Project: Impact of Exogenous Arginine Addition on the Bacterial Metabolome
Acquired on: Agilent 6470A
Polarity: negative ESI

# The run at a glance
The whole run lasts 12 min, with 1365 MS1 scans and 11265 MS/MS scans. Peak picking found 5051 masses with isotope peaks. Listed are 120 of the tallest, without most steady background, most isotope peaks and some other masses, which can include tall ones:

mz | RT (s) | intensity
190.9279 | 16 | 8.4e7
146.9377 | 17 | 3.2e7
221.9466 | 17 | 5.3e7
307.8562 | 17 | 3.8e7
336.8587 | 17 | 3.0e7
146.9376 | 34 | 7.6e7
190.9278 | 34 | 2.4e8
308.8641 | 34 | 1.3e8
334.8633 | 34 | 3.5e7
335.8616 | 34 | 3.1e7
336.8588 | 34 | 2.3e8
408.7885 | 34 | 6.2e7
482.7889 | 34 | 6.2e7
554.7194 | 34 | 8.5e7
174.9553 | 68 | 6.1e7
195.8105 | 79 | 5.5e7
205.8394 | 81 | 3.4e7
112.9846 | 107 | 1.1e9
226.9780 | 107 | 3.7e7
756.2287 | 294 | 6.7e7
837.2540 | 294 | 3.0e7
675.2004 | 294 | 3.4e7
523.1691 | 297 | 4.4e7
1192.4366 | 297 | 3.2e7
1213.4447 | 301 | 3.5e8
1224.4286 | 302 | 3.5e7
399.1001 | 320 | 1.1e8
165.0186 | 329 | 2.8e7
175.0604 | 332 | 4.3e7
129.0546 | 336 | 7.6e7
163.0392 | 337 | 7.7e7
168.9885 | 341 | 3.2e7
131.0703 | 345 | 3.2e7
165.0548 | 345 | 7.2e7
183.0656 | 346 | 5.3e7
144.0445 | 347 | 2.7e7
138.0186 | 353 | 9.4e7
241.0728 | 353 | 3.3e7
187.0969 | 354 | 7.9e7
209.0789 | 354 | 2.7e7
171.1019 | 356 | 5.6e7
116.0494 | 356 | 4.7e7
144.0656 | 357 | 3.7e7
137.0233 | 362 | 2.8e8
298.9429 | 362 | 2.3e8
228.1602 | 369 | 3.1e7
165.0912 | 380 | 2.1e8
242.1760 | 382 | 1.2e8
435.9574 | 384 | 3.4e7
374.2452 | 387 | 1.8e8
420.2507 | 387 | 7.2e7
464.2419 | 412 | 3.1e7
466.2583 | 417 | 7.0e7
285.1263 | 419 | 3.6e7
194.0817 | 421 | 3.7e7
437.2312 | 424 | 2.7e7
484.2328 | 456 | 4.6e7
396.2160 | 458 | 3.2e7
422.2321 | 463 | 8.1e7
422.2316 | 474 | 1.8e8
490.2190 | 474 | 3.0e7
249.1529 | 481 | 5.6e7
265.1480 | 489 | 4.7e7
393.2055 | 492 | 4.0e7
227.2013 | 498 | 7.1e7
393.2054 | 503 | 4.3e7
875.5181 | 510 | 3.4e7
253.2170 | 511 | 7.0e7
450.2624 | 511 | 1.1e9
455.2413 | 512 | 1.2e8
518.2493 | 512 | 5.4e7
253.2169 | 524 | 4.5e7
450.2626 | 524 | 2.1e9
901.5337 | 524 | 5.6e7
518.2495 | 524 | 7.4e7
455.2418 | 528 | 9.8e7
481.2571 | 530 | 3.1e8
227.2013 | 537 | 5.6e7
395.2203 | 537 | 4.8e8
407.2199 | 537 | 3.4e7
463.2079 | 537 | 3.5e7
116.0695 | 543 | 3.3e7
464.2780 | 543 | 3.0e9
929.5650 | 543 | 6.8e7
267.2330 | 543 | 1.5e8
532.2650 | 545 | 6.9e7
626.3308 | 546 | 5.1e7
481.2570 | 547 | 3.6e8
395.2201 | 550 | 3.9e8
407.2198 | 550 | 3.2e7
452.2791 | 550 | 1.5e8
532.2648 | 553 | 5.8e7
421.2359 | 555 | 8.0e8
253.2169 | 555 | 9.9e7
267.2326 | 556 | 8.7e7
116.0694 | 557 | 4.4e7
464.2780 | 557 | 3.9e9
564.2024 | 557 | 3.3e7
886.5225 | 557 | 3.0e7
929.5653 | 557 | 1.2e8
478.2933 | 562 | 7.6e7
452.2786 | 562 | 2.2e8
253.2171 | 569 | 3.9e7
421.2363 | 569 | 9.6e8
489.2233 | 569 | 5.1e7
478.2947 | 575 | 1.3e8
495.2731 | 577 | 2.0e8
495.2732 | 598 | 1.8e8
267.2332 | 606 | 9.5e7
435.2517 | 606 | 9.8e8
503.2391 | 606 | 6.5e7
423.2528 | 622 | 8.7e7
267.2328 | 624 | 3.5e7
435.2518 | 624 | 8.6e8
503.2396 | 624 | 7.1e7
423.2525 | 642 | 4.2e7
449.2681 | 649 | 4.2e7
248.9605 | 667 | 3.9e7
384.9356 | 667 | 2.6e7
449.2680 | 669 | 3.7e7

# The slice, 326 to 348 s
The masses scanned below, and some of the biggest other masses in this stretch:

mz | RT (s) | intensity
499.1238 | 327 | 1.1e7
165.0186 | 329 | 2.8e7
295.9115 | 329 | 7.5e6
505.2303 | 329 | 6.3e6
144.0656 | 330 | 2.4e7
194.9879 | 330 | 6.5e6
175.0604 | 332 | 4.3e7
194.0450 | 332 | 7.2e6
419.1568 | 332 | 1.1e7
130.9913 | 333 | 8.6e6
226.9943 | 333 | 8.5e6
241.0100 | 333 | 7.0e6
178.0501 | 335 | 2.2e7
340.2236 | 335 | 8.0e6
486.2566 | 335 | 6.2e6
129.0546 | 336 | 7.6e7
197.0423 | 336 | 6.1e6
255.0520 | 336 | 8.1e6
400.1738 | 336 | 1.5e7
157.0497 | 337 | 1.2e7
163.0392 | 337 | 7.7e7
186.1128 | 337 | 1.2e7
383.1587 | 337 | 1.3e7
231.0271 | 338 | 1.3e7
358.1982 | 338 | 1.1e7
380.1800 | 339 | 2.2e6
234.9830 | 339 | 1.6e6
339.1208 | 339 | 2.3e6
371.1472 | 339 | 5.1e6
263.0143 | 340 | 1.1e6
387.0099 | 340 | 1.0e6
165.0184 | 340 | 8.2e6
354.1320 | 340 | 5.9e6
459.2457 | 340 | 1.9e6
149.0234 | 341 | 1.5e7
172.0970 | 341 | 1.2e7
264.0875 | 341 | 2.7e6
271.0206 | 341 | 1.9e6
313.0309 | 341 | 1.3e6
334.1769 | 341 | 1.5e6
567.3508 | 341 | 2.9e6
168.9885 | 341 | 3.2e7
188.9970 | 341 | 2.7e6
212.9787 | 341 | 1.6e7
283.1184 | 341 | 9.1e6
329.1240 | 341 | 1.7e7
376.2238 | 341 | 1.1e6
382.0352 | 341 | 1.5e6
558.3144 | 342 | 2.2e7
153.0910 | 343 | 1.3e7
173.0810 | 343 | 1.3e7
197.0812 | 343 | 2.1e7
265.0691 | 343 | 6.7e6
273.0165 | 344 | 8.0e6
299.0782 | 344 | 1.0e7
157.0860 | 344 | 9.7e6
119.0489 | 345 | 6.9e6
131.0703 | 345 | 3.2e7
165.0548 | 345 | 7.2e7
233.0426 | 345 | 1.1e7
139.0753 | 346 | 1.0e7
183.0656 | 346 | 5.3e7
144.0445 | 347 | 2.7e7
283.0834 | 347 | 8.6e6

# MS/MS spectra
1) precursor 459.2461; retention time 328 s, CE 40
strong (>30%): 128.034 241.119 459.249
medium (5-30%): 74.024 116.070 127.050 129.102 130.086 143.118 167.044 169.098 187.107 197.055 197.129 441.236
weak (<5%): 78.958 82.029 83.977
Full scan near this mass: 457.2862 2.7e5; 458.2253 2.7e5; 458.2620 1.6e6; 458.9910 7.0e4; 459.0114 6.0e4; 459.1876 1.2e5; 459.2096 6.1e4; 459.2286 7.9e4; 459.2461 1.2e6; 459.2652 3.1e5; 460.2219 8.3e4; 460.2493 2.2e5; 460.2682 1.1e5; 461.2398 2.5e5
Losses from the precursor: H2O to 441.236.

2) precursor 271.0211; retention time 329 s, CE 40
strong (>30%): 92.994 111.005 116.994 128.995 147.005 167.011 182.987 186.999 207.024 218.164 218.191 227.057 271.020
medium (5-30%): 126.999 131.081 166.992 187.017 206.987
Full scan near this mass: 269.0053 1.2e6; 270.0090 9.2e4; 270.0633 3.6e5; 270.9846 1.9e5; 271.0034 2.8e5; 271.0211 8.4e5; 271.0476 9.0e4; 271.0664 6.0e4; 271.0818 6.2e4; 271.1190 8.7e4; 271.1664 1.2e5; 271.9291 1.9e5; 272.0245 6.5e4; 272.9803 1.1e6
No confident match or formula. The spectrum may be mixed.

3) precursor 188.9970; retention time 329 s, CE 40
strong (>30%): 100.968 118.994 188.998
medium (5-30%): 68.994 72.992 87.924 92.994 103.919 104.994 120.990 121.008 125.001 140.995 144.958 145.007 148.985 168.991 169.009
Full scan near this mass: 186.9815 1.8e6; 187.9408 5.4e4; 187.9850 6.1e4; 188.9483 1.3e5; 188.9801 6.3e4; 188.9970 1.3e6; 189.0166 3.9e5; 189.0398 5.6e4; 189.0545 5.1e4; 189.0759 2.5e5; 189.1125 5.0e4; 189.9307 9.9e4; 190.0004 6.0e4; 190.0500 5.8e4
Ion formula probably C5H2F5O2-. Estimated probability 0.58.
Peaks:
  68.994: CF3-
  92.994: C3F3-
  104.994: C4F3-
  118.994: C4HF2O2-
  120.990: C4F3O-
  125.001: C4HF4-
  145.007: C4H2F5-
  168.991: C5HF4O2-
  188.998: C5H2F5O2- (precursor)

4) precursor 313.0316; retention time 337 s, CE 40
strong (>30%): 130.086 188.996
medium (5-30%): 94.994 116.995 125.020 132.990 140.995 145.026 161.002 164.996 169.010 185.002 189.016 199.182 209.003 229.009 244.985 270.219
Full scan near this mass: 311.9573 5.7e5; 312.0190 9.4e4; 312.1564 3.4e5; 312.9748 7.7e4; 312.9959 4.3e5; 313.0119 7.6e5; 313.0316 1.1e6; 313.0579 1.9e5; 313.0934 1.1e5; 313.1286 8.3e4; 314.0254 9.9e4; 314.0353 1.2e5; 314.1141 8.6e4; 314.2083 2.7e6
Formula candidates: C12H13N2O4S2-, score 0.29. The spectrum may be mixed.

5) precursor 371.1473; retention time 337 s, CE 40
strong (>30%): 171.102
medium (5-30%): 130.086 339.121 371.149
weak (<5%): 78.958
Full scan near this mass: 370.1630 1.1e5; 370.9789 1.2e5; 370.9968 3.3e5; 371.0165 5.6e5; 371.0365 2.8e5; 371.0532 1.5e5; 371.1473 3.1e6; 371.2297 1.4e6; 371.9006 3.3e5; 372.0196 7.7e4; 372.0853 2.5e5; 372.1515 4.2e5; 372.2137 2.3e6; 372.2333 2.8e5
Ion formula probably C14H28O9P-. Estimated probability 0.62.
Peaks:
  78.958: O3P-
  171.102: C9H15O3-
  339.121: C13H24O8P-
  371.149: C14H28O9P- (precursor)

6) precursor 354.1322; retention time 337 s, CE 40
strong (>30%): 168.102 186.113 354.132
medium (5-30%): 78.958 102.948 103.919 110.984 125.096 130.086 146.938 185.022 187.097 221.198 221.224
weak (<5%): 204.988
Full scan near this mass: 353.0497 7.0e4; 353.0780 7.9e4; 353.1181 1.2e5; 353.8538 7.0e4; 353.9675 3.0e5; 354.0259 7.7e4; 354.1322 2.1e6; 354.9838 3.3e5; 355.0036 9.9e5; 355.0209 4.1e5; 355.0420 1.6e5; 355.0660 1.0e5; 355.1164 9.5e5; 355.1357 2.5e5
C13H25NO8P-; most likely C13H26NO8P as [M-H]-. No structure assigned. Estimated probability 0.76. Class: Glycerophospholipids.
Peaks:
  78.958: O3P-
  110.984: CH4O4P-
  125.096: C8H13O-
  130.086: C6H12NO2-
  168.102: C9H14NO2-
  185.022: C4H10O6P-
  186.113: C9H16NO3-
  187.097: C9H15O4-
  354.132: C13H25NO8P- (precursor)

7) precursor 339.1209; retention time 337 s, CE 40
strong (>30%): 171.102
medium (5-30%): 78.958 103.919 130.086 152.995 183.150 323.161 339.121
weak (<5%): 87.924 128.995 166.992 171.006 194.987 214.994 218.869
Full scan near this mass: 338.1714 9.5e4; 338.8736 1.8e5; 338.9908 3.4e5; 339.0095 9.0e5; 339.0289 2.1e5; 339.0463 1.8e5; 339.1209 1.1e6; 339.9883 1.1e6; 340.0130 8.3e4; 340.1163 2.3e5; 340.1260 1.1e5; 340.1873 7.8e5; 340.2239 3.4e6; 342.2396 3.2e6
Ion formula probably C13H24O8P-. Estimated probability 0.71. The spectrum may be mixed.
Peaks:
  78.958: O3P-
  128.995: CH6O5P-
  152.995: C3H6O5P-
  171.006: C3H8O6P-
  171.102: C9H15O3-
  214.994: C4H8O8P-
  339.121: C13H24O8P- (precursor)

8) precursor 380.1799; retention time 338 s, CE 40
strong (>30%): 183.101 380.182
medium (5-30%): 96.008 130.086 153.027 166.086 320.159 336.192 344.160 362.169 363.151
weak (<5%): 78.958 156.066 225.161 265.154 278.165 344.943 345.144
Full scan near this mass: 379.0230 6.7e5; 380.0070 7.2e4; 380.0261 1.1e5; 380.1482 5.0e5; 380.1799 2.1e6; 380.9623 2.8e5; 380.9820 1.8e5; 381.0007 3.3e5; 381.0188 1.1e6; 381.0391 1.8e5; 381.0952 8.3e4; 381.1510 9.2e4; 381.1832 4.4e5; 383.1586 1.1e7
Ion formula probably C18H26N3O6-. Another ion of the same compound would help confirm this. Estimated probability 0.84.
Peaks:
  96.008: C4H2NO2-
  130.086: C6H12NO2-
  156.066: C7H10NO3-
  166.086: C9H12NO2-
  183.101: C10H15O3-
  225.161: C12H21N2O2-
  265.154: C14H21N2O3-
  320.159: C16H22N3O4-
  336.192: C17H26N3O4-
  344.160: C18H22N3O4-
  345.144: C18H21N2O5-
  362.169: C18H24N3O5-
  363.151: C18H23N2O6-
  380.182: C18H26N3O6- (precursor)

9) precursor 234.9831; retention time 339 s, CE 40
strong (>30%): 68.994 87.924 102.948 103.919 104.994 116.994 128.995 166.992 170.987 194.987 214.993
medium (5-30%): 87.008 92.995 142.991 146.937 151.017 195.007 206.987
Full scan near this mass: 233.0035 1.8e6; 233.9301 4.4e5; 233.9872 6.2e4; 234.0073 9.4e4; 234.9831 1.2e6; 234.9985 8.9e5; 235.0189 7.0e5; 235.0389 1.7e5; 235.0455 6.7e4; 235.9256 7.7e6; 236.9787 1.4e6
Unassigned. The spectrum may be mixed.

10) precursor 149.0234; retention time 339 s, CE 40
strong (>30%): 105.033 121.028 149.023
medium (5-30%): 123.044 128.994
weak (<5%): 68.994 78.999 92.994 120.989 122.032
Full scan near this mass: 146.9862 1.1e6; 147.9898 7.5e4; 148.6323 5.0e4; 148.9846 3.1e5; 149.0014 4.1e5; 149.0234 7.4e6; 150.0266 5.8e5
Composition C8H5O3-; not identified further. Estimated probability 0.92.
Peaks:
  105.033: C7H5O-
  121.028: C7H5O2-
  149.023: C8H5O3- (precursor)

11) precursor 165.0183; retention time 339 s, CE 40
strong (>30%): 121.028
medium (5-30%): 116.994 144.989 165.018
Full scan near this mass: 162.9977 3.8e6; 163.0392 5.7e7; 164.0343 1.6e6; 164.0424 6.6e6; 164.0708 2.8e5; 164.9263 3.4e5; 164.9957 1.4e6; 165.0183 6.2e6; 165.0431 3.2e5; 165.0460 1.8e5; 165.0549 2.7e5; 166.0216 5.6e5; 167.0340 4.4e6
C8H5O4-; most likely C8H6O4 as [M-H]-. No structure assigned. Estimated probability 0.91.
Peaks:
  121.028: C7H5O2-
  165.018: C8H5O4- (precursor)
Possible structures for C8H6O4 [M-H]- (probability):
  Terephthalic acid, O=C(O)c1ccc(C(=O)O)cc1 0.28
  none of these 0.72

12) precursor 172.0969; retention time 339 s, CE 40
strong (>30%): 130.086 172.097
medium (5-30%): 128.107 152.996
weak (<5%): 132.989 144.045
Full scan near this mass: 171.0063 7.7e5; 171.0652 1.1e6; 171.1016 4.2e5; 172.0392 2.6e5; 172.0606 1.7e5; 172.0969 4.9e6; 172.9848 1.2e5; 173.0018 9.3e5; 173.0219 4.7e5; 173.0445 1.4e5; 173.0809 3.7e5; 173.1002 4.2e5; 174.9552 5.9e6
Tentatively N-acetyl-l-leucine, CC(=O)NC(CC(C)C)C(=O)O or a related isomer (C8H15NO3, [M-H]-). Estimated probability 0.52. Class: Carboxylic acids and derivatives.
Peaks:
  128.107: C7H14NO-
  130.086: C6H12NO2-
  172.097: C8H14NO3- (precursor)

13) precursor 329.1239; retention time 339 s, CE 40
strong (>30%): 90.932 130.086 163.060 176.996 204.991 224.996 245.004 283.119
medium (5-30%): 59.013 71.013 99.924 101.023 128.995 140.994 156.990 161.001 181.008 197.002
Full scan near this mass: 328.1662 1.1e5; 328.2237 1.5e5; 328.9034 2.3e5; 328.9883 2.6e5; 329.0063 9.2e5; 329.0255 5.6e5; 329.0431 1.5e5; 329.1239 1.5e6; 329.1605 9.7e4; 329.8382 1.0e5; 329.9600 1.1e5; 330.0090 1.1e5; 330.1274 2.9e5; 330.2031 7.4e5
Composition C15H21O8-; not identified further. Some main peaks are unassigned, so the spectrum may be mixed. The spectrum may be mixed.

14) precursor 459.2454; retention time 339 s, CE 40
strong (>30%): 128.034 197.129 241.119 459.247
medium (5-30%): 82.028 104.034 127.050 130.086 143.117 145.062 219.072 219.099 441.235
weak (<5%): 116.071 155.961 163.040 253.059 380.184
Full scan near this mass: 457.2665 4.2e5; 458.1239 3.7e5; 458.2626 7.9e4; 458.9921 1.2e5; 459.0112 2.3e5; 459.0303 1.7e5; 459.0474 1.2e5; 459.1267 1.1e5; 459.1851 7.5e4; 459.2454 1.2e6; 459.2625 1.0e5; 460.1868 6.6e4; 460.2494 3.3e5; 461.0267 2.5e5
C20H35N4O8-; most likely C20H36N4O8 as [M-H]-. No structure assigned. Estimated probability 0.85.
Peaks:
  104.034: C3H6NO3-
  116.071: C5H10NO2-
  127.050: C5H7N2O2-
  128.034: C5H6NO3-
  130.086: C6H12NO2-
  143.117: C7H15N2O-
  145.062: C5H9N2O3-
  163.040: C9H7O3-
  197.129: C10H17N2O2-
  219.072: C6H11N4O5-
  219.099: C8H15N2O5-
  241.119: C11H17N2O4-
  380.184: C18H26N3O6-
  441.235: C20H33N4O7-
  459.247: C20H35N4O8- (precursor)

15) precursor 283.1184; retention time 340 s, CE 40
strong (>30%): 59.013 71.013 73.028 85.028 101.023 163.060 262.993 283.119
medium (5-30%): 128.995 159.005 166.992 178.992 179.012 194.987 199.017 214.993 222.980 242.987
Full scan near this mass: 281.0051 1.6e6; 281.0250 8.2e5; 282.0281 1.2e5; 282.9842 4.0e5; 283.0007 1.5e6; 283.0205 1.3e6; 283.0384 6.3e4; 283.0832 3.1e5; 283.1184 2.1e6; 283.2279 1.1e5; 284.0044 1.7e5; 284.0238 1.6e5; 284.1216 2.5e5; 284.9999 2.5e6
Ion formula probably C14H19O6-. Estimated probability 0.84. The spectrum may be mixed.
Peaks:
  59.013: C2H3O2-
  71.013: C3H3O2-
  73.028: C3H5O2-
  85.028: C4H5O2-
  101.023: C4H5O3-
  163.060: C6H11O5-
  283.119: C14H19O6- (precursor)

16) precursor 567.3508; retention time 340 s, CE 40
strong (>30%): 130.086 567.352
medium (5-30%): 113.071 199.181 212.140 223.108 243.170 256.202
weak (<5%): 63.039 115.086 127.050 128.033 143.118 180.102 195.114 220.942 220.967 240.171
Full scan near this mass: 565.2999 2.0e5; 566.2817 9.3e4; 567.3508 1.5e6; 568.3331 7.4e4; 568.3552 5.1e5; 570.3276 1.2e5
Ion formula probably C27H47N6O7-. Estimated probability 0.56.
Peaks:
  113.071: C5H9N2O-
  115.086: C5H11N2O-
  127.050: C5H7N2O2-
  130.086: C6H12NO2-
  143.118: C7H15N2O-
  180.102: C10H14NO2-
  195.114: C10H15N2O2-
  199.181: C11H23N2O-
  212.140: C10H18N3O2-
  223.108: C11H15N2O3-
  240.171: C12H22N3O2-
  243.170: C12H23N2O3-
  256.202: C13H26N3O2-
  567.352: C27H47N6O7- (precursor)

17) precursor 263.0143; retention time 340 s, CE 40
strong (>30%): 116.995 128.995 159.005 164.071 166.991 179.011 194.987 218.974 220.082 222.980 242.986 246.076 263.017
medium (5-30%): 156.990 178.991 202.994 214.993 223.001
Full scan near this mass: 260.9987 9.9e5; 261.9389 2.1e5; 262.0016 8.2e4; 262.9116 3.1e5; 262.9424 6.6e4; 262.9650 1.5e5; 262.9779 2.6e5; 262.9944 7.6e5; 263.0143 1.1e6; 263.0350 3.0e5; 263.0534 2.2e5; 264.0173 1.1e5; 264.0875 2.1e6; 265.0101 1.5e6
No confident match or formula. The spectrum may be mixed.

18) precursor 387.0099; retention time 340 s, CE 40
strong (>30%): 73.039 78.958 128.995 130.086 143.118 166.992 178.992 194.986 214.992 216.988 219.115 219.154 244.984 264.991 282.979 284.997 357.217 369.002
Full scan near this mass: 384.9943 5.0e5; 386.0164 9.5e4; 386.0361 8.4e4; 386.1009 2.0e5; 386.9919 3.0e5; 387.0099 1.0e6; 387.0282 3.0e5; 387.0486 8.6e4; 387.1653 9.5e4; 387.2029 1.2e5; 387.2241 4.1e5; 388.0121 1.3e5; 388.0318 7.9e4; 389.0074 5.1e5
Formula candidates: C11H16ClN2O7S2-, score 0.14. The spectrum may be mixed.

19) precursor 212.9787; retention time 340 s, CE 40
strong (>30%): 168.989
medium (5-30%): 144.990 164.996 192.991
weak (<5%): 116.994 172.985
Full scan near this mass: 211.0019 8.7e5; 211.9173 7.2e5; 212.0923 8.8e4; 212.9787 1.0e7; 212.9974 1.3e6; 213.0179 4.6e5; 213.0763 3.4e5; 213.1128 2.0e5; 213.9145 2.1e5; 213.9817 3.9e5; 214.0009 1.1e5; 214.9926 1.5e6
PFBA, O=C(O)C(F)(F)C(F)(F)C(F)(F)F; C4HF7O2, [M-H]-. No standard was run. Estimated probability 0.92.
Peaks:
  168.989: C3F7-
Possible structures for C4HF7O2 [M-H]- (probability):
  PFBA, O=C(O)C(F)(F)C(F)(F)C(F)(F)F 0.92
  none of these 0.08

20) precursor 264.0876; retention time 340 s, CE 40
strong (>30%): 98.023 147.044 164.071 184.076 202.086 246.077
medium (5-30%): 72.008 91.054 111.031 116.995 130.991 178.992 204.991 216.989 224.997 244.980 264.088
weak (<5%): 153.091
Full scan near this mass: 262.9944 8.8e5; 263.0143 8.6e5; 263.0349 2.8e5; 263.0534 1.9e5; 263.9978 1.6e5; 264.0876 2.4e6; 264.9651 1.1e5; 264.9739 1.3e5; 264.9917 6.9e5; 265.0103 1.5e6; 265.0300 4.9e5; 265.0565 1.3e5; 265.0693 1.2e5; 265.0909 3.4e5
Tentatively N-succinyl-phenylalanine, O=C(O)CCC(=O)NC(Cc1ccccc1)C(=O)O or a related isomer (C13H15NO5, [M-H]-). Estimated probability 0.52. Class: Carboxylic acids and derivatives.
Peaks:
  72.008: C2H2NO2-
  91.054: C7H7-
  98.023: C4H4NO2-
  147.044: C9H7O2-
  164.071: C9H10NO2-
  184.076: C12H10NO-
  202.086: C12H12NO2-
  246.077: C13H12NO4-
  264.088: C13H14NO5- (precursor)
Possible structures for C13H15NO5 [M-H]- (probability):
  N-succinyl-phenylalanine, O=C(O)CCC(=O)NC(Cc1ccccc1)C(=O)O 0.29
  none of these 0.71

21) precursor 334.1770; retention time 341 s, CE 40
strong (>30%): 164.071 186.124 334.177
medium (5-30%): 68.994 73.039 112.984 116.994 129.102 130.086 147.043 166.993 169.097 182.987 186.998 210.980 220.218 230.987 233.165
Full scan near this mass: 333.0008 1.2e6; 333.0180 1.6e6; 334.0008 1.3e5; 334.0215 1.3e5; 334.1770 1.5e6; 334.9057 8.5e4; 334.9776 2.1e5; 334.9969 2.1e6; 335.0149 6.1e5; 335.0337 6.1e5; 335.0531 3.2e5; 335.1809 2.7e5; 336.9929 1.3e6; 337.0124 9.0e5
C17H24N3O4-; most likely C17H25N3O4 as [M-H]-. No structure assigned.

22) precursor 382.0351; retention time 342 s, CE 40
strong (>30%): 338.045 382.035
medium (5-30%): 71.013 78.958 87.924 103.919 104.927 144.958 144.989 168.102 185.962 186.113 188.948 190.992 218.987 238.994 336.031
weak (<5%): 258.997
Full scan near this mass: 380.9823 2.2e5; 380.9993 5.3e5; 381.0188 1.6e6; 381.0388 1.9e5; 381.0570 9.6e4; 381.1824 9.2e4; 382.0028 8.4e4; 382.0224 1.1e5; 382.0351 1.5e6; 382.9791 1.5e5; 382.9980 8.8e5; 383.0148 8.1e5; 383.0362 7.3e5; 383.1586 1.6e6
Losses from the precursor: CO2 to 338.045.

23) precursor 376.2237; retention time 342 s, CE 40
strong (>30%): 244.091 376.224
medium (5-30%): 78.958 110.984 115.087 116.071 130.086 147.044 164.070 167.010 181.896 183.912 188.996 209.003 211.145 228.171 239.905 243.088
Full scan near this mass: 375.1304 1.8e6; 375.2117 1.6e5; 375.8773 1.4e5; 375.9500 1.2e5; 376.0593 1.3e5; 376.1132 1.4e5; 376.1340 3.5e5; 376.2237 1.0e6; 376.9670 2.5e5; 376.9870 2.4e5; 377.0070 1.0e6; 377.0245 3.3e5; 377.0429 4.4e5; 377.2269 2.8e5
Ion formula probably C20H30N3O4-. Estimated probability 0.54. The spectrum may be mixed.
Peaks:
  115.087: C5H11N2O-
  116.071: C5H10NO2-
  130.086: C6H12NO2-
  147.044: C9H7O2-
  164.070: C9H10NO2-
  211.145: C11H19N2O2-
  228.171: C11H22N3O2-
  376.224: C20H30N3O4- (precursor)
Possible structures for C20H31N3O4 [M-H]- (probability):
  Ile-Val-Phe, CCC(C)C(N)C(=O)NC(C(=O)NC(Cc1ccccc1)C(=O)O)C(C)C 0.15
  Val-Ile-Phe, CCC(C)C(NC(=O)C(N)C(C)C)C(=O)NC(Cc1ccccc1)C(=O)O 0.07
  Val-Leu-Phe, CC(C)CC(NC(=O)C(N)C(C)C)C(=O)NC(Cc1ccccc1)C(=O)O 0.05
  Leu-Val-Phe, CC(C)CC(N)C(=O)NC(C(=O)NC(Cc1ccccc1)C(=O)O)C(C)C 0.05
  none of these 0.68

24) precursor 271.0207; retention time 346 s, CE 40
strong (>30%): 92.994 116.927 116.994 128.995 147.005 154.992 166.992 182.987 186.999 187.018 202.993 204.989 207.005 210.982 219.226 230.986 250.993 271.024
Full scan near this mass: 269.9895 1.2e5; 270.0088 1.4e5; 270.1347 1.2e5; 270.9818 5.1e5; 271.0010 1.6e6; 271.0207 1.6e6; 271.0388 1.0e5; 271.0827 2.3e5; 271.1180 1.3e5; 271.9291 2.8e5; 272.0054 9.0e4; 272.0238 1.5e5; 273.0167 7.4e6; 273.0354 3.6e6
Composition C7H6F7O3-; not identified further. Another ion of the same compound would help confirm this. Estimated probability 0.92.
Peaks:
  92.994: C3F3-
  116.994: C5F3-
  147.005: C6H2F3O-
  187.018: C6H4F5O-
  204.989: C6F7-
  207.005: C6H2F7-
  210.982: C4HF6O3-

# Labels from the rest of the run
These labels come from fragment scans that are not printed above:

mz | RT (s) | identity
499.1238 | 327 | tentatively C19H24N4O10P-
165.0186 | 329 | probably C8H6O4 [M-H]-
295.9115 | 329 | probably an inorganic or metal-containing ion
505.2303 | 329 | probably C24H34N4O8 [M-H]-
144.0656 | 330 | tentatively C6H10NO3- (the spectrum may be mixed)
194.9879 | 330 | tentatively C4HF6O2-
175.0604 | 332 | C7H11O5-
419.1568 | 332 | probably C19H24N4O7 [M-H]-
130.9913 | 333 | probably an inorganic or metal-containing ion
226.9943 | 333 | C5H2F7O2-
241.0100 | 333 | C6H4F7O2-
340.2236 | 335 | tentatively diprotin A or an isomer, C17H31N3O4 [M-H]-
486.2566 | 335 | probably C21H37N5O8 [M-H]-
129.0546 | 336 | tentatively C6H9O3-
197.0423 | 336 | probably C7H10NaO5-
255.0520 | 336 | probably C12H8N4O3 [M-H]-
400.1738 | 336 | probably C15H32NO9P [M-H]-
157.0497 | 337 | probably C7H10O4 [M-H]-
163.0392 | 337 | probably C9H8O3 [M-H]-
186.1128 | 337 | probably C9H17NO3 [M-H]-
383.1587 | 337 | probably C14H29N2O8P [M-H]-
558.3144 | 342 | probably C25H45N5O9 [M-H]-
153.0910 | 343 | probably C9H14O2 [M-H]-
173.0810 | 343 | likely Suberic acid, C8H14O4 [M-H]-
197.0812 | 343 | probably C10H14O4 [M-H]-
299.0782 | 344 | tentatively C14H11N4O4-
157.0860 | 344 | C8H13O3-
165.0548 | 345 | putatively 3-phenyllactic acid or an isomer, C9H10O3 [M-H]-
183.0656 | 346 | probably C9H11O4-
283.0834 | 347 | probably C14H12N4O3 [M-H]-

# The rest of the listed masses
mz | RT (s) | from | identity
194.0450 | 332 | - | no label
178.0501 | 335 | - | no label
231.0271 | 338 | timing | probably [M-H+HCOONa]- of the molecule that gives 163.0392 (C9H8O3)
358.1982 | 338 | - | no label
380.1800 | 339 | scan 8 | tentatively C18H26N3O6-
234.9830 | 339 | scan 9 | no label
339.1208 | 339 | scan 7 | tentatively C13H24O8P- (the spectrum may be mixed)
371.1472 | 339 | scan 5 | tentatively C14H28O9P-
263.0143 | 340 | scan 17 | no label
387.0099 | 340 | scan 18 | no label
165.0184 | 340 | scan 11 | probably C8H6O4 [M-H]-
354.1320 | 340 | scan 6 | probably C13H26NO8P [M-H]-
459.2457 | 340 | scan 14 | probably C20H36N4O8 [M-H]-
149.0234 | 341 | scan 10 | C8H5O3-
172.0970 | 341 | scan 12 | tentatively N-acetyl-l-leucine or an isomer, C8H15NO3 [M-H]-
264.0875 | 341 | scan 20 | tentatively N-succinyl-phenylalanine or an isomer, C13H15NO5 [M-H]-
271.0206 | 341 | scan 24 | probably C7H6F7O3-
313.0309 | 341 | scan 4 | no label
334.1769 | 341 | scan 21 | probably C17H25N3O4 [M-H]-
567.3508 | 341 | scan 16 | tentatively C27H47N6O7-
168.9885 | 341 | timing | probably an in-source fragment of the molecule that gives 212.9787 (PFBA), usually a lab contaminant
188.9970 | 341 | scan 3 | tentatively C5H2F5O2-
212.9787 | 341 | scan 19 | PFBA, C4HF7O2 [M-H]-, usually a lab contaminant
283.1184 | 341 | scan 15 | tentatively C14H19O6- (the spectrum may be mixed)
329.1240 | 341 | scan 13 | probably C15H21O8- (the spectrum may be mixed)
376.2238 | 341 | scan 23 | tentatively C20H30N3O4- (the spectrum may be mixed)
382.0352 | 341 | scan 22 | no label
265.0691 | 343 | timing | probably [M-H+HCOONa]- of the molecule that gives 197.0812 (C10H14O4)
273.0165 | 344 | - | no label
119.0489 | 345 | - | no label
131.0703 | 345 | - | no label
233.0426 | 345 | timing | probably [M-H+HCOONa]- of the molecule that gives 165.0548 (putatively 3-phenyllactic acid or an isomer)
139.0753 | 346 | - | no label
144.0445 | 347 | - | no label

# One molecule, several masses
- At 337 s, 2 masses probably come from one molecule, C9H8O3: 163.0392 [M-H]- and 231.0271 [M-H+HCOONa]-.
- At 341 s, 2 masses probably come from one molecule, PFBA (C4HF7O2), usually a lab contaminant: 212.9787 [M-H]- and 168.9885 fragment.
- At 343 s, 2 masses probably come from one molecule, C10H14O4: 197.0812 [M-H]- and 265.0691 [M-H+HCOONa]-.
- At 345 s, 2 masses probably come from one molecule, putatively 3-phenyllactic acid or an isomer (C9H10O3): 165.0548 [M-H]- and 233.0426 [M-H+HCOONa]-.